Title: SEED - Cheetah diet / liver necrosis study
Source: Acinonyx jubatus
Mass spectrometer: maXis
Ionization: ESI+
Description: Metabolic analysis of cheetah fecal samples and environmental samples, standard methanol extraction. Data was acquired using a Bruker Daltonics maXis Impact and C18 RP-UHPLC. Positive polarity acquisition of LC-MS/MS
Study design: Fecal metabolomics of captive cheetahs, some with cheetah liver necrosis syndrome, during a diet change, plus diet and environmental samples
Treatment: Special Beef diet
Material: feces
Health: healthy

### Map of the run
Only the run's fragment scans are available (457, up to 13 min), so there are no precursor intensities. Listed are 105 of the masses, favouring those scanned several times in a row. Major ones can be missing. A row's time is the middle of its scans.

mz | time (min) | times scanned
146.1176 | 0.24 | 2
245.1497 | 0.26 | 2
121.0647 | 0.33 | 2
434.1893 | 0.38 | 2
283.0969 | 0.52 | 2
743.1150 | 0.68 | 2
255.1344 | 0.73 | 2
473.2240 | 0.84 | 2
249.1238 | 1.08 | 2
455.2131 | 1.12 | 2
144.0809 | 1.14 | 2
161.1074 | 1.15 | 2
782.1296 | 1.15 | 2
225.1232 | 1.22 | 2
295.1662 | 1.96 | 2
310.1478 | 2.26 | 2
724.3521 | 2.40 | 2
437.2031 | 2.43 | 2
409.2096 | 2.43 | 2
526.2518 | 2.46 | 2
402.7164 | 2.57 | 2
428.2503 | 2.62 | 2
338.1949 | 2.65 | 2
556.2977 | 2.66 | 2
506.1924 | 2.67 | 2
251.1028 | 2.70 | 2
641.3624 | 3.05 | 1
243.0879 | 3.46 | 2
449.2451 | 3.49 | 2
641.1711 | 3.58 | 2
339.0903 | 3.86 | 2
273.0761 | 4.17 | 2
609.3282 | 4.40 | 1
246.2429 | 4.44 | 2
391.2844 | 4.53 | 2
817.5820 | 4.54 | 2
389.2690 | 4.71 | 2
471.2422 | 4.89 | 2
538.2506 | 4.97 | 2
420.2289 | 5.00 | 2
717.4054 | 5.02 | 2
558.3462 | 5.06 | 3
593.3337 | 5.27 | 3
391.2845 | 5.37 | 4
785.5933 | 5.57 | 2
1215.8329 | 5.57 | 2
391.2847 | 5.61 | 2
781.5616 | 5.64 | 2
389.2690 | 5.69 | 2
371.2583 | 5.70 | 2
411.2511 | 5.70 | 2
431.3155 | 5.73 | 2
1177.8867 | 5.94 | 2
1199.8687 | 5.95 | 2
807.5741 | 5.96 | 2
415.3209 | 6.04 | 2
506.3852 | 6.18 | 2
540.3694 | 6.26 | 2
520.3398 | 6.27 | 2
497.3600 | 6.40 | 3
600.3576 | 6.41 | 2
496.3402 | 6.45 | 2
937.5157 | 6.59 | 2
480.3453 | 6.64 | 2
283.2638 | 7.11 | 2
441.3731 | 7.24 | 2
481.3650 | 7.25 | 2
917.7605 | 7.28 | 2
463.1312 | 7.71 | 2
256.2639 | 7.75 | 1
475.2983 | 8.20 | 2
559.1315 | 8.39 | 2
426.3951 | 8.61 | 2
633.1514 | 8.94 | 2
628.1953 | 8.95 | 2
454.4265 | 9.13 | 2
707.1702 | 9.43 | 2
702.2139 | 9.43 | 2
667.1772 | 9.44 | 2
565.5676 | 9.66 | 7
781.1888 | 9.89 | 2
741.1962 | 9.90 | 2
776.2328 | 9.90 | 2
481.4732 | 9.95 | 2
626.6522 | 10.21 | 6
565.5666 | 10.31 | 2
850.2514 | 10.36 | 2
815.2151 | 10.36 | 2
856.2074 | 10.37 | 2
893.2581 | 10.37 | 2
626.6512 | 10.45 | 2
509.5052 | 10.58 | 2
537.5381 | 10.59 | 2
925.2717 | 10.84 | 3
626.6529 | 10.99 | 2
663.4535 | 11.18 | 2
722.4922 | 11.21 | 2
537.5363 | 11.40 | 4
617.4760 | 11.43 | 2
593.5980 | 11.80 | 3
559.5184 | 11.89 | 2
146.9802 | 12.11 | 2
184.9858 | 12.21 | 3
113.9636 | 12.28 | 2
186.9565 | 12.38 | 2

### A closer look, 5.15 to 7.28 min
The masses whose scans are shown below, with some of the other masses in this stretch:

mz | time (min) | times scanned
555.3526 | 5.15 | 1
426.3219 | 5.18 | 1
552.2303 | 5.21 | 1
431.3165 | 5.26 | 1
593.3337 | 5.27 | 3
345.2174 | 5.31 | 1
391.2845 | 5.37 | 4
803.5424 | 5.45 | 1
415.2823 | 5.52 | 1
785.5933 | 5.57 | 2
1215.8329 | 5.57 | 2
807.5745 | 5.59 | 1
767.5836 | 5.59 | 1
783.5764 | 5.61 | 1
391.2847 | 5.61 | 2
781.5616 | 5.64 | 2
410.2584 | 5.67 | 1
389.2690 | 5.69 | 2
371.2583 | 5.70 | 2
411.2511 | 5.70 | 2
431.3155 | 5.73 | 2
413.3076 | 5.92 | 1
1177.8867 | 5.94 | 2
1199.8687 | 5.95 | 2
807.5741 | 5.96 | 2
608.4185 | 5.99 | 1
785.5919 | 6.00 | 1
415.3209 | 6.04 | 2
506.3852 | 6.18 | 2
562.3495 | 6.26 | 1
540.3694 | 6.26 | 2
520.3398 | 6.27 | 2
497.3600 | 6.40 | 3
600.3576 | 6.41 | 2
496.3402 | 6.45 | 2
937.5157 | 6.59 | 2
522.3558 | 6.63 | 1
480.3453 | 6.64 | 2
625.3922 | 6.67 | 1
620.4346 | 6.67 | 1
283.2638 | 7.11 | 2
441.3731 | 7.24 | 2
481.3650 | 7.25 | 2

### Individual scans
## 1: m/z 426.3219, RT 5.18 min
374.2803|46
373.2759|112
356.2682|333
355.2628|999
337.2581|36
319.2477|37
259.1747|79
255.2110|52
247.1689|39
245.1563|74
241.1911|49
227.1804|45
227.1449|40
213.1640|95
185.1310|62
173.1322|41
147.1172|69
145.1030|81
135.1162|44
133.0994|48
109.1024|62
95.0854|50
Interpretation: Composition C24H44NO5+; not identified further. Another ion of the same compound would help confirm this.
Peak formulas, by exact mass: 355.2628 = C24H35O2+ | 227.1804 = C17H23+ | 213.1640 = C16H21+ | 173.1322 = C13H17+ | 147.1172 = C11H15+ | 135.1162 = C10H15+ | 95.0854 = C7H11+

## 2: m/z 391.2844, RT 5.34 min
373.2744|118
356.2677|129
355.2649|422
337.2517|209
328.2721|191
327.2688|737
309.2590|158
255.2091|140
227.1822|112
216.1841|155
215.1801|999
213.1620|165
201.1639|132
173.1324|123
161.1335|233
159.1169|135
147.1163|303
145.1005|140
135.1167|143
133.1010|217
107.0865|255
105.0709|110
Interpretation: [M+H]+ of 12-Ketolithocholic acid (C24H38O4); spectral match. CC(CCC(=O)O)C1CCC2C3CCC4CC(O)CCC4(C)C3CC(=O)C12C.
Peak formulas, by exact mass: 373.2744 = C24H37O3+ (loss of H2O) | 337.2517 = C24H33O+ (loss of 3 H2O) | 327.2688 = C23H35O+ (loss of CH2O2 + H2O) | 309.2590 = C23H33+ | 215.1801 = C16H23+ | 201.1639 = C15H21+ | 173.1324 = C13H17+ | 161.1335 = C12H17+ | 159.1169 = C12H15+ | 147.1163 = C11H15+ | 145.1005 = C11H13+ | 135.1167 = C10H15+ | 133.1010 = C10H13+ | 107.0865 = C8H11+ | 105.0709 = C8H9+

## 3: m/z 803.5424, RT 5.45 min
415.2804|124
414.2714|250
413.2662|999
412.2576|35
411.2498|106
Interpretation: Appears at about the same time as scan 2, and together they fit one molecule, C24H38O4, as [M+H]+ there and [2M+Na]+ here. That would make the ion C48H76NaO8+.
Peak formulas, by exact mass: 415.2804 = C24H40NaO4+ | 413.2662 = C24H38NaO4+ | 411.2498 = C24H36NaO4+

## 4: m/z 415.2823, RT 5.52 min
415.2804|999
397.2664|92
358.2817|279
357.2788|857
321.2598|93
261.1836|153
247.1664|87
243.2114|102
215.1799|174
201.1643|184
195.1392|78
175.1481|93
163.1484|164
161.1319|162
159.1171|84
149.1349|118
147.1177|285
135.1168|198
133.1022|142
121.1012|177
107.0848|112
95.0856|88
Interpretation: Composition C24H40NaO4+; not identified further.
Peak formulas, by exact mass: 415.2804 = precursor | 357.2788 = C24H37O2+ | 261.1836 = C15H26NaO2+ | 247.1664 = C14H24NaO2+ | 243.2114 = C18H27+ | 215.1799 = C16H23+ | 201.1643 = C15H21+ | 175.1481 = C13H19+ | 163.1484 = C12H19+ | 161.1319 = C12H17+ | 159.1171 = C12H15+ | 147.1177 = C11H15+ | 135.1168 = C10H15+ | 133.1022 = C10H13+ | 121.1012 = C9H13+ | 107.0848 = C8H11+ | 95.0856 = C7H11+

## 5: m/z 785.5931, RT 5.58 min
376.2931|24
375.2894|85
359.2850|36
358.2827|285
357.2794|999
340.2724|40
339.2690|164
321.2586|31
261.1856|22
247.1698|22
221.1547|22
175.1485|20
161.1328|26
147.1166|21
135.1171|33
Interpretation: Composition C48H81O8+; not identified further.
Peak formulas, by exact mass: 375.2894 = C24H39O3+ | 357.2794 = C24H37O2+ | 339.2690 = C24H35O+

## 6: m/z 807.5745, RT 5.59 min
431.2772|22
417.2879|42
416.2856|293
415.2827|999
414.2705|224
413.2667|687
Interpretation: Composition C48H80NaO8+; not identified further.
Peak formulas, by exact mass: 413.2667 = C24H38NaO4+

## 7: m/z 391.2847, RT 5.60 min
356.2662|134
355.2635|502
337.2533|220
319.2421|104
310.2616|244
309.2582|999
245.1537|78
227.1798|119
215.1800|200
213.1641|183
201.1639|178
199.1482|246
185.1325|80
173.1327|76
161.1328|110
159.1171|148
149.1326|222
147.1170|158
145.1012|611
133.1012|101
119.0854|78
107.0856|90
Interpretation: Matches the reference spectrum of 12-Ketolithocholic acid. Formula C24H38O4, ion [M+H]+, structure CC(CCC(=O)O)C1CCC2C3CCC4CC(O)CCC4(C)C3CC(=O)C12C.
Peak formulas, by exact mass: 355.2635 = C24H35O2+ (loss of 2 H2O) | 337.2533 = C24H33O+ (loss of 3 H2O) | 319.2421 = C24H31+ | 309.2582 = C23H33+ | 245.1537 = C16H21O2+ | 227.1798 = C17H23+ | 215.1800 = C16H23+ | 213.1641 = C16H21+ | 201.1639 = C15H21+ | 199.1482 = C15H19+ | 185.1325 = C14H17+ | 173.1327 = C13H17+ | 161.1328 = C12H17+ | 159.1171 = C12H15+ | 149.1326 = C11H17+ | 147.1170 = C11H15+ | 145.1012 = C11H13+ | 133.1012 = C10H13+ | 119.0854 = C9H11+ | 107.0856 = C8H11+

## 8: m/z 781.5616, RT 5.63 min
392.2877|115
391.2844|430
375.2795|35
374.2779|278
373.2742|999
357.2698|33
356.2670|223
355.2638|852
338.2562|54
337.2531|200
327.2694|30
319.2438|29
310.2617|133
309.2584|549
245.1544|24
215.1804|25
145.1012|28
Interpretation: Comes out with scan 7, and the two masses fit one molecule, C24H38O4, as [M+H]+ there and [2M+H]+ here. That would make the ion C48H77O8+.
Peak formulas, by exact mass: 391.2844 = C24H39O4+ | 373.2742 = C24H37O3+ | 355.2638 = C24H35O2+ | 337.2531 = C24H33O+ | 309.2584 = C23H33+

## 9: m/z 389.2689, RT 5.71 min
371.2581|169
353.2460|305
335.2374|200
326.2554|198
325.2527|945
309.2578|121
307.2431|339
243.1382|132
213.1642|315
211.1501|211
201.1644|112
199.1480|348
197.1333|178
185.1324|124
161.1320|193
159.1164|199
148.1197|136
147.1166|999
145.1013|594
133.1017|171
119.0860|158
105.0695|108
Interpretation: Composition C24H37O4+; not identified further. Likely class: Steroids and steroid derivatives.
Peak formulas, by exact mass: 371.2581 = C24H35O3+ (loss of H2O) | 335.2374 = C24H31O+ (loss of 3 H2O) | 325.2527 = C23H33O+ (loss of CH2O2 + H2O) | 309.2578 = C23H33+ (loss of CH4O4) | 307.2431 = C23H31+ | 243.1382 = C16H19O2+ | 213.1642 = C16H21+ | 201.1644 = C15H21+ | 199.1480 = C15H19+ | 197.1333 = C15H17+ | 185.1324 = C14H17+ | 161.1320 = C12H17+ | 159.1164 = C12H15+ | 147.1166 = C11H15+ | 145.1013 = C11H13+ | 133.1017 = C10H13+ | 119.0860 = C9H11+ | 105.0695 = C8H9+

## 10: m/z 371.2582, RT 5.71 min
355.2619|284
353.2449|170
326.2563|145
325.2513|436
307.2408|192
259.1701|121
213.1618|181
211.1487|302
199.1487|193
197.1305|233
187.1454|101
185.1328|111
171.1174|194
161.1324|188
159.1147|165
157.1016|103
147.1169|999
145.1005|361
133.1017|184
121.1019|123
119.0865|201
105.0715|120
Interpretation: Composition C24H35O3+; not identified further.
Structure candidates for C24H36O4 [M+H-H2O]+, most likely first: 3,12-Diketocholanic acid, CC(CCC(=O)O)C1CCC2C3CCC4CC(=O)CCC4(C)C3CC(=O)C12C (42%) | not listed (58%)
Peak formulas, by exact mass: 325.2513 = C23H33O+ (loss of CH2O2) | 307.2408 = C23H31+ (loss of CH2O2 + H2O) | 259.1701 = C17H23O2+ | 211.1487 = C16H19+ | 199.1487 = C15H19+ | 185.1328 = C14H17+ | 171.1174 = C13H15+ | 161.1324 = C12H17+ | 157.1016 = C12H13+ | 147.1169 = C11H15+ | 145.1005 = C11H13+ | 133.1017 = C10H13+ | 121.1019 = C9H13+ | 119.0865 = C9H11+

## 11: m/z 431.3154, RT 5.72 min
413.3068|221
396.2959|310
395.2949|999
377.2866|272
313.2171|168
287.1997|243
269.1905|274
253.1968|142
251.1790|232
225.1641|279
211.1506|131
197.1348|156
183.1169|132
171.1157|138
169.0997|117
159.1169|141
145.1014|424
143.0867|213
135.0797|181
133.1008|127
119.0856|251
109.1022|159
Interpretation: Composition C27H43O4+; not identified further.
Structure candidates, most likely first: CC(CCCC(C)C1CCC2C3C(O)CC4CC(O)C(O)CC4(C)C3CC(O)C12C)C(=O)O as [M+H-2H2O]+ (13%) | CC1=C(CCC(C)CO)OC2CC3C4CCC5CC(O)CCC5(C)C4CC(=O)C3(C)C12 as [M+H]+ (5%) | not listed (82%)
Peak formulas, by exact mass: 413.3068 = C27H41O3+ (loss of H2O) | 395.2949 = C27H39O2+ (loss of 2 H2O) | 313.2171 = C21H29O2+ | 287.1997 = C19H27O2+ | 269.1905 = C19H25O+ | 225.1641 = C17H21+ | 183.1169 = C14H15+ | 159.1169 = C12H15+ | 145.1014 = C11H13+ | 135.0797 = C9H11O+ | 133.1008 = C10H13+ | 119.0856 = C9H11+

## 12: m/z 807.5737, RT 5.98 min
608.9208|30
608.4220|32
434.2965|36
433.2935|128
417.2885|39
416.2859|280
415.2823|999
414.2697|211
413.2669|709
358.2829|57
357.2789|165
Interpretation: Composition C48H80NaO8+; not identified further.
Peak formulas, by exact mass: 415.2823 = C24H40NaO4+ | 413.2669 = C24H38NaO4+ | 357.2789 = C24H37O2+

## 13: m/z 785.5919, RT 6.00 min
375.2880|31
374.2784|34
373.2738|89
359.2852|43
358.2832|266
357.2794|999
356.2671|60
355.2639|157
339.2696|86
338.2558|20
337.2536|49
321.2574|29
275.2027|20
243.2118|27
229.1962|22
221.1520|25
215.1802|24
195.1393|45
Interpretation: Composition C48H81O8+; not identified further. Likely class: Steroids and steroid derivatives.
Peak formulas, by exact mass: 373.2738 = C24H37O3+ | 357.2794 = C24H37O2+ | 355.2639 = C24H35O2+ | 339.2696 = C24H35O+ | 337.2536 = C24H33O+

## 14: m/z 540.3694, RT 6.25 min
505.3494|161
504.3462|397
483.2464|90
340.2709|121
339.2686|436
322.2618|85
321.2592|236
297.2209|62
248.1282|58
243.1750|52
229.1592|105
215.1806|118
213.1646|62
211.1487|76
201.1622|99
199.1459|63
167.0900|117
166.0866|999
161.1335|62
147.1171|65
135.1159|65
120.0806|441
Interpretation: Level 2: Phe-DCA | C33H49NO5 | [M+H]+ | CC(CCC(=O)NC(Cc1ccccc1)C(=O)O)C1CCC2C3CCC4CC(O)CCC4(C)C3CC(O)C12C Could also be Phenylalanine conjugated chenodeoxycholic acid (CC(CCC(=O)NC(Cc1ccccc1)C(=O)O)C1CCC2C3C(O)CC4CC(O)CCC4(C)C3CCC12C).
Peak formulas, by exact mass: 504.3462 = C33H46NO3+ (loss of 2 H2O) | 339.2686 = C24H35O+ | 321.2592 = C24H33+ | 297.2209 = C21H29O+ | 248.1282 = C14H18NO3+ | 243.1750 = C17H23O+ | 229.1592 = C16H21O+ | 213.1646 = C16H21+ | 211.1487 = C16H19+ | 166.0866 = C9H12NO2+ | 161.1335 = C12H17+ | 147.1171 = C11H15+ | 120.0806 = C8H10N+

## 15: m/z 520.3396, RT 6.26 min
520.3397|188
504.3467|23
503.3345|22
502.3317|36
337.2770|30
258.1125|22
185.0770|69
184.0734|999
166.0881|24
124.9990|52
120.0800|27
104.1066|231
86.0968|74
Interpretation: Level 3: LPC 18:2 | C26H50NO7P | [M+H]+.
Peak formulas, by exact mass: 520.3397 = precursor | 184.0734 = C5H15NO4P+ | 124.9990 = C2H6O4P+ | 104.1066 = C5H14NO+ | 86.0968 = C5H12N+

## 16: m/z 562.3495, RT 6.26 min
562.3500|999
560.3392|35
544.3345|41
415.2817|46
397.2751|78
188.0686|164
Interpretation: Appears at about the same time as scan 14, and the two masses fit one molecule, C33H49NO5, as [M+H]+ there and [M+Na]+ here. [M+Na]+ of C33H49NO5: Phe-DCA, CC(CCC(=O)NC(Cc1ccccc1)C(=O)O)C1CCC2C3CCC4CC(O)CCC4(C)C3CC(O)C12C, or an isomer much like it.
Structure candidates for C33H49NO5 [M+Na]+, most likely first: Phe-DCA, CC(CCC(=O)NC(Cc1ccccc1)C(=O)O)C1CCC2C3CCC4CC(O)CCC4(C)C3CC(O)C12C (30%) | CC(CCC(=O)NC(Cc1ccccc1)C(=O)O)C1CCC2C3C(O)CC4CCCCC4(C)C3CC(O)C12C (in silico) (5%) | not listed (65%)
Peak formulas, by exact mass: 562.3500 = precursor | 415.2817 = C24H40NaO4+ | 397.2751 = C26H37O3+ | 188.0686 = C9H11NNaO2+

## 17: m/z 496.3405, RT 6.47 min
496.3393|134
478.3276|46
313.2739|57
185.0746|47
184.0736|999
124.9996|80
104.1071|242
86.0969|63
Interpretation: LPC 16:0, C24H50NO7P, [M+H]+; lysophosphatidylcholine by its class-specific fragments.
Peak formulas, by exact mass: 496.3393 = precursor | 478.3276 = C24H49NO6P+ (loss of H2O) | 313.2739 = C19H37O3+ | 184.0736 = C5H15NO4P+ | 124.9996 = C2H6O4P+ | 104.1071 = C5H14NO+ | 86.0969 = C5H12N+

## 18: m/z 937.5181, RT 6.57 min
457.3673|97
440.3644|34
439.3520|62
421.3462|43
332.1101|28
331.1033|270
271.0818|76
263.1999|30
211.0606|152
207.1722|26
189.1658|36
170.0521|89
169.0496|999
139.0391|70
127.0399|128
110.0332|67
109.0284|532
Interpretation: Composition C49H77O17+; not identified further.
Peak formulas, by exact mass: 457.3673 = C30H49O3+ | 421.3462 = C30H45O+ | 331.1033 = C14H19O9+ | 271.0818 = C12H15O7+ | 211.0606 = C10H11O5+ | 169.0496 = C8H9O4+ | 139.0391 = C7H7O3+ | 127.0399 = C6H7O3+ | 109.0284 = C6H5O2+

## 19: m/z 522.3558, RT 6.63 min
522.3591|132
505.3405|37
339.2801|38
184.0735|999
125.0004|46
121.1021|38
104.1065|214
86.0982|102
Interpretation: Level 3: LPC 18:1 | C26H52NO7P | [M+H]+.
Peak formulas, by exact mass: 522.3591 = precursor | 184.0735 = C5H15NO4P+ | 125.0004 = C2H6O4P+ | 104.1065 = C5H14NO+

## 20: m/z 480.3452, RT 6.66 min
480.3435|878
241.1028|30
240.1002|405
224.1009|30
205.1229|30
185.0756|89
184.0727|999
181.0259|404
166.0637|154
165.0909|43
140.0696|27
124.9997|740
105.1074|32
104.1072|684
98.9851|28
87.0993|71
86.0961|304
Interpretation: Composition C24H51NO6P+; not identified further.
Peak formulas, by exact mass: 480.3435 = precursor | 240.1002 = C8H19NO5P+ | 184.0727 = C5H15NO4P+ | 181.0259 = C5H10O5P+ | 166.0637 = C5H13NO3P+ | 165.0909 = C10H13O2+ | 124.9997 = C2H6O4P+ | 104.1072 = C5H14NO+ | 86.0961 = C5H12N+

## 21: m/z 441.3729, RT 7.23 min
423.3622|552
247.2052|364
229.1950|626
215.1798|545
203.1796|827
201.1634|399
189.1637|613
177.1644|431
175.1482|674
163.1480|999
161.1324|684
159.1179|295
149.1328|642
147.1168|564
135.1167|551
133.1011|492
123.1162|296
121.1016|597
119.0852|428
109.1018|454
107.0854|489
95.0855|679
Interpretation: C30H48O2, seen as [M+H]+. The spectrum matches Soyaspongenol C, CC1(C)C=CC2(C)CCC3(C)C(=CCC4C5(C)CCC(O)C(C)(CO)C5CCC43C)C2C1 (MSI level 2).
Peak formulas, by exact mass: 423.3622 = C30H47O+ (loss of H2O) | 247.2052 = C17H27O+ | 229.1950 = C17H25+ | 215.1798 = C16H23+ | 203.1796 = C15H23+ | 201.1634 = C15H21+ | 189.1637 = C14H21+ | 177.1644 = C13H21+ | 175.1482 = C13H19+ | 163.1480 = C12H19+ | 161.1324 = C12H17+ | 149.1328 = C11H17+ | 147.1168 = C11H15+ | 135.1167 = C10H15+ | 133.1011 = C10H13+ | 123.1162 = C9H15+ | 121.1016 = C9H13+ | 119.0852 = C9H11+ | 109.1018 = C8H13+ | 107.0854 = C8H11+ | 95.0855 = C7H11+

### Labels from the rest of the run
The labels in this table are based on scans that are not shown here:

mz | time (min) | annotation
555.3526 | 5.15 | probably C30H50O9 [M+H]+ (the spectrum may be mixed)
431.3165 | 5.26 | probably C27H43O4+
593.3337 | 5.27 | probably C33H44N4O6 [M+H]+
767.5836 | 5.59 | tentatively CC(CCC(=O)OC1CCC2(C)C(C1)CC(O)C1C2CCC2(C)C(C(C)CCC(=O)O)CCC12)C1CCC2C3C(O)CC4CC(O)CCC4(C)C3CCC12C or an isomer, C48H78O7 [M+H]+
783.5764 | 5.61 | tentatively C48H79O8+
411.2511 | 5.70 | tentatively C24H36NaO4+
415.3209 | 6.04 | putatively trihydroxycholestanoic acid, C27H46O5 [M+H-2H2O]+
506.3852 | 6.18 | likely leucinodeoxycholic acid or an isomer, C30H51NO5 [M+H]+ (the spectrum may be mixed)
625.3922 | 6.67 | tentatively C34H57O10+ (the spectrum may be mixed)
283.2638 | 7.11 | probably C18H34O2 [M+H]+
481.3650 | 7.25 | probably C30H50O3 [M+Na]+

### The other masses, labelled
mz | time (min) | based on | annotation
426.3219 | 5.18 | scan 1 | probably C24H44NO5+
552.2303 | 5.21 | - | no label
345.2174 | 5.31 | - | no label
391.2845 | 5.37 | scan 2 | putatively 12-Ketolithocholic acid, C24H38O4 [M+H]+
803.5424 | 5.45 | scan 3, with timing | probably [2M+Na]+ of the molecule that gives 391.2845 (putatively 12-Ketolithocholic acid)
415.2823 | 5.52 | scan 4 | C24H40NaO4+
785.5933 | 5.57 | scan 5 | C48H81O8+
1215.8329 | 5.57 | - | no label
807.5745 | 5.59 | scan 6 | C48H80NaO8+
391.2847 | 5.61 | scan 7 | putatively 12-Ketolithocholic acid, C24H38O4 [M+H]+
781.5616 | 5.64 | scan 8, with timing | probably [2M+H]+ of the molecule that gives 391.2847 (putatively 12-Ketolithocholic acid)
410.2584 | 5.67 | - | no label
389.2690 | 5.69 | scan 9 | C24H37O4+
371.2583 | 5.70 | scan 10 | C24H35O3+
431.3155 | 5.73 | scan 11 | C27H43O4+
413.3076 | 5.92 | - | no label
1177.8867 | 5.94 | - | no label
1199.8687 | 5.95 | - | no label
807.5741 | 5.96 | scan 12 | C48H80NaO8+
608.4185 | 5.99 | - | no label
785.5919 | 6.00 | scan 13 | C48H81O8+
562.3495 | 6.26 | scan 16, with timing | probably [M+Na]+ of the molecule that gives 540.3694 (putatively Phe-DCA or an isomer)
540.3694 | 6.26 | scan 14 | putatively Phe-DCA or an isomer, C33H49NO5 [M+H]+
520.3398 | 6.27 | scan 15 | LPC 18:2, C26H50NO7P [M+H]+
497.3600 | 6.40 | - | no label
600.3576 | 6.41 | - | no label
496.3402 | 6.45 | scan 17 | LPC 16:0, C24H50NO7P [M+H]+
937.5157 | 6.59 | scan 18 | C49H77O17+
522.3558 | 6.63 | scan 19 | LPC 18:1, C26H52NO7P [M+H]+
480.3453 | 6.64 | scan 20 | C24H51NO6P+
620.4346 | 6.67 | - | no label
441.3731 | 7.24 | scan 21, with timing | putatively Soyaspongenol C, C30H48O2 [M+H]+, though it may just be [M+H-H2O]+ of the molecule that gives 481.3650 (C30H50O3)

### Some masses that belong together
- At 5.37 min, 2 masses probably come from one molecule, putatively 12-Ketolithocholic acid (C24H38O4): 391.2845 [M+H]+ and 803.5424 [2M+Na]+.
- At 5.61 min, 2 masses probably come from one molecule, putatively 12-Ketolithocholic acid (C24H38O4): 391.2847 [M+H]+ and 781.5616 [2M+H]+.
- At 6.26 min, 2 masses probably come from one molecule, putatively Phe-DCA or an isomer (C33H49NO5): 540.3694 [M+H]+ and 562.3495 [M+Na]+.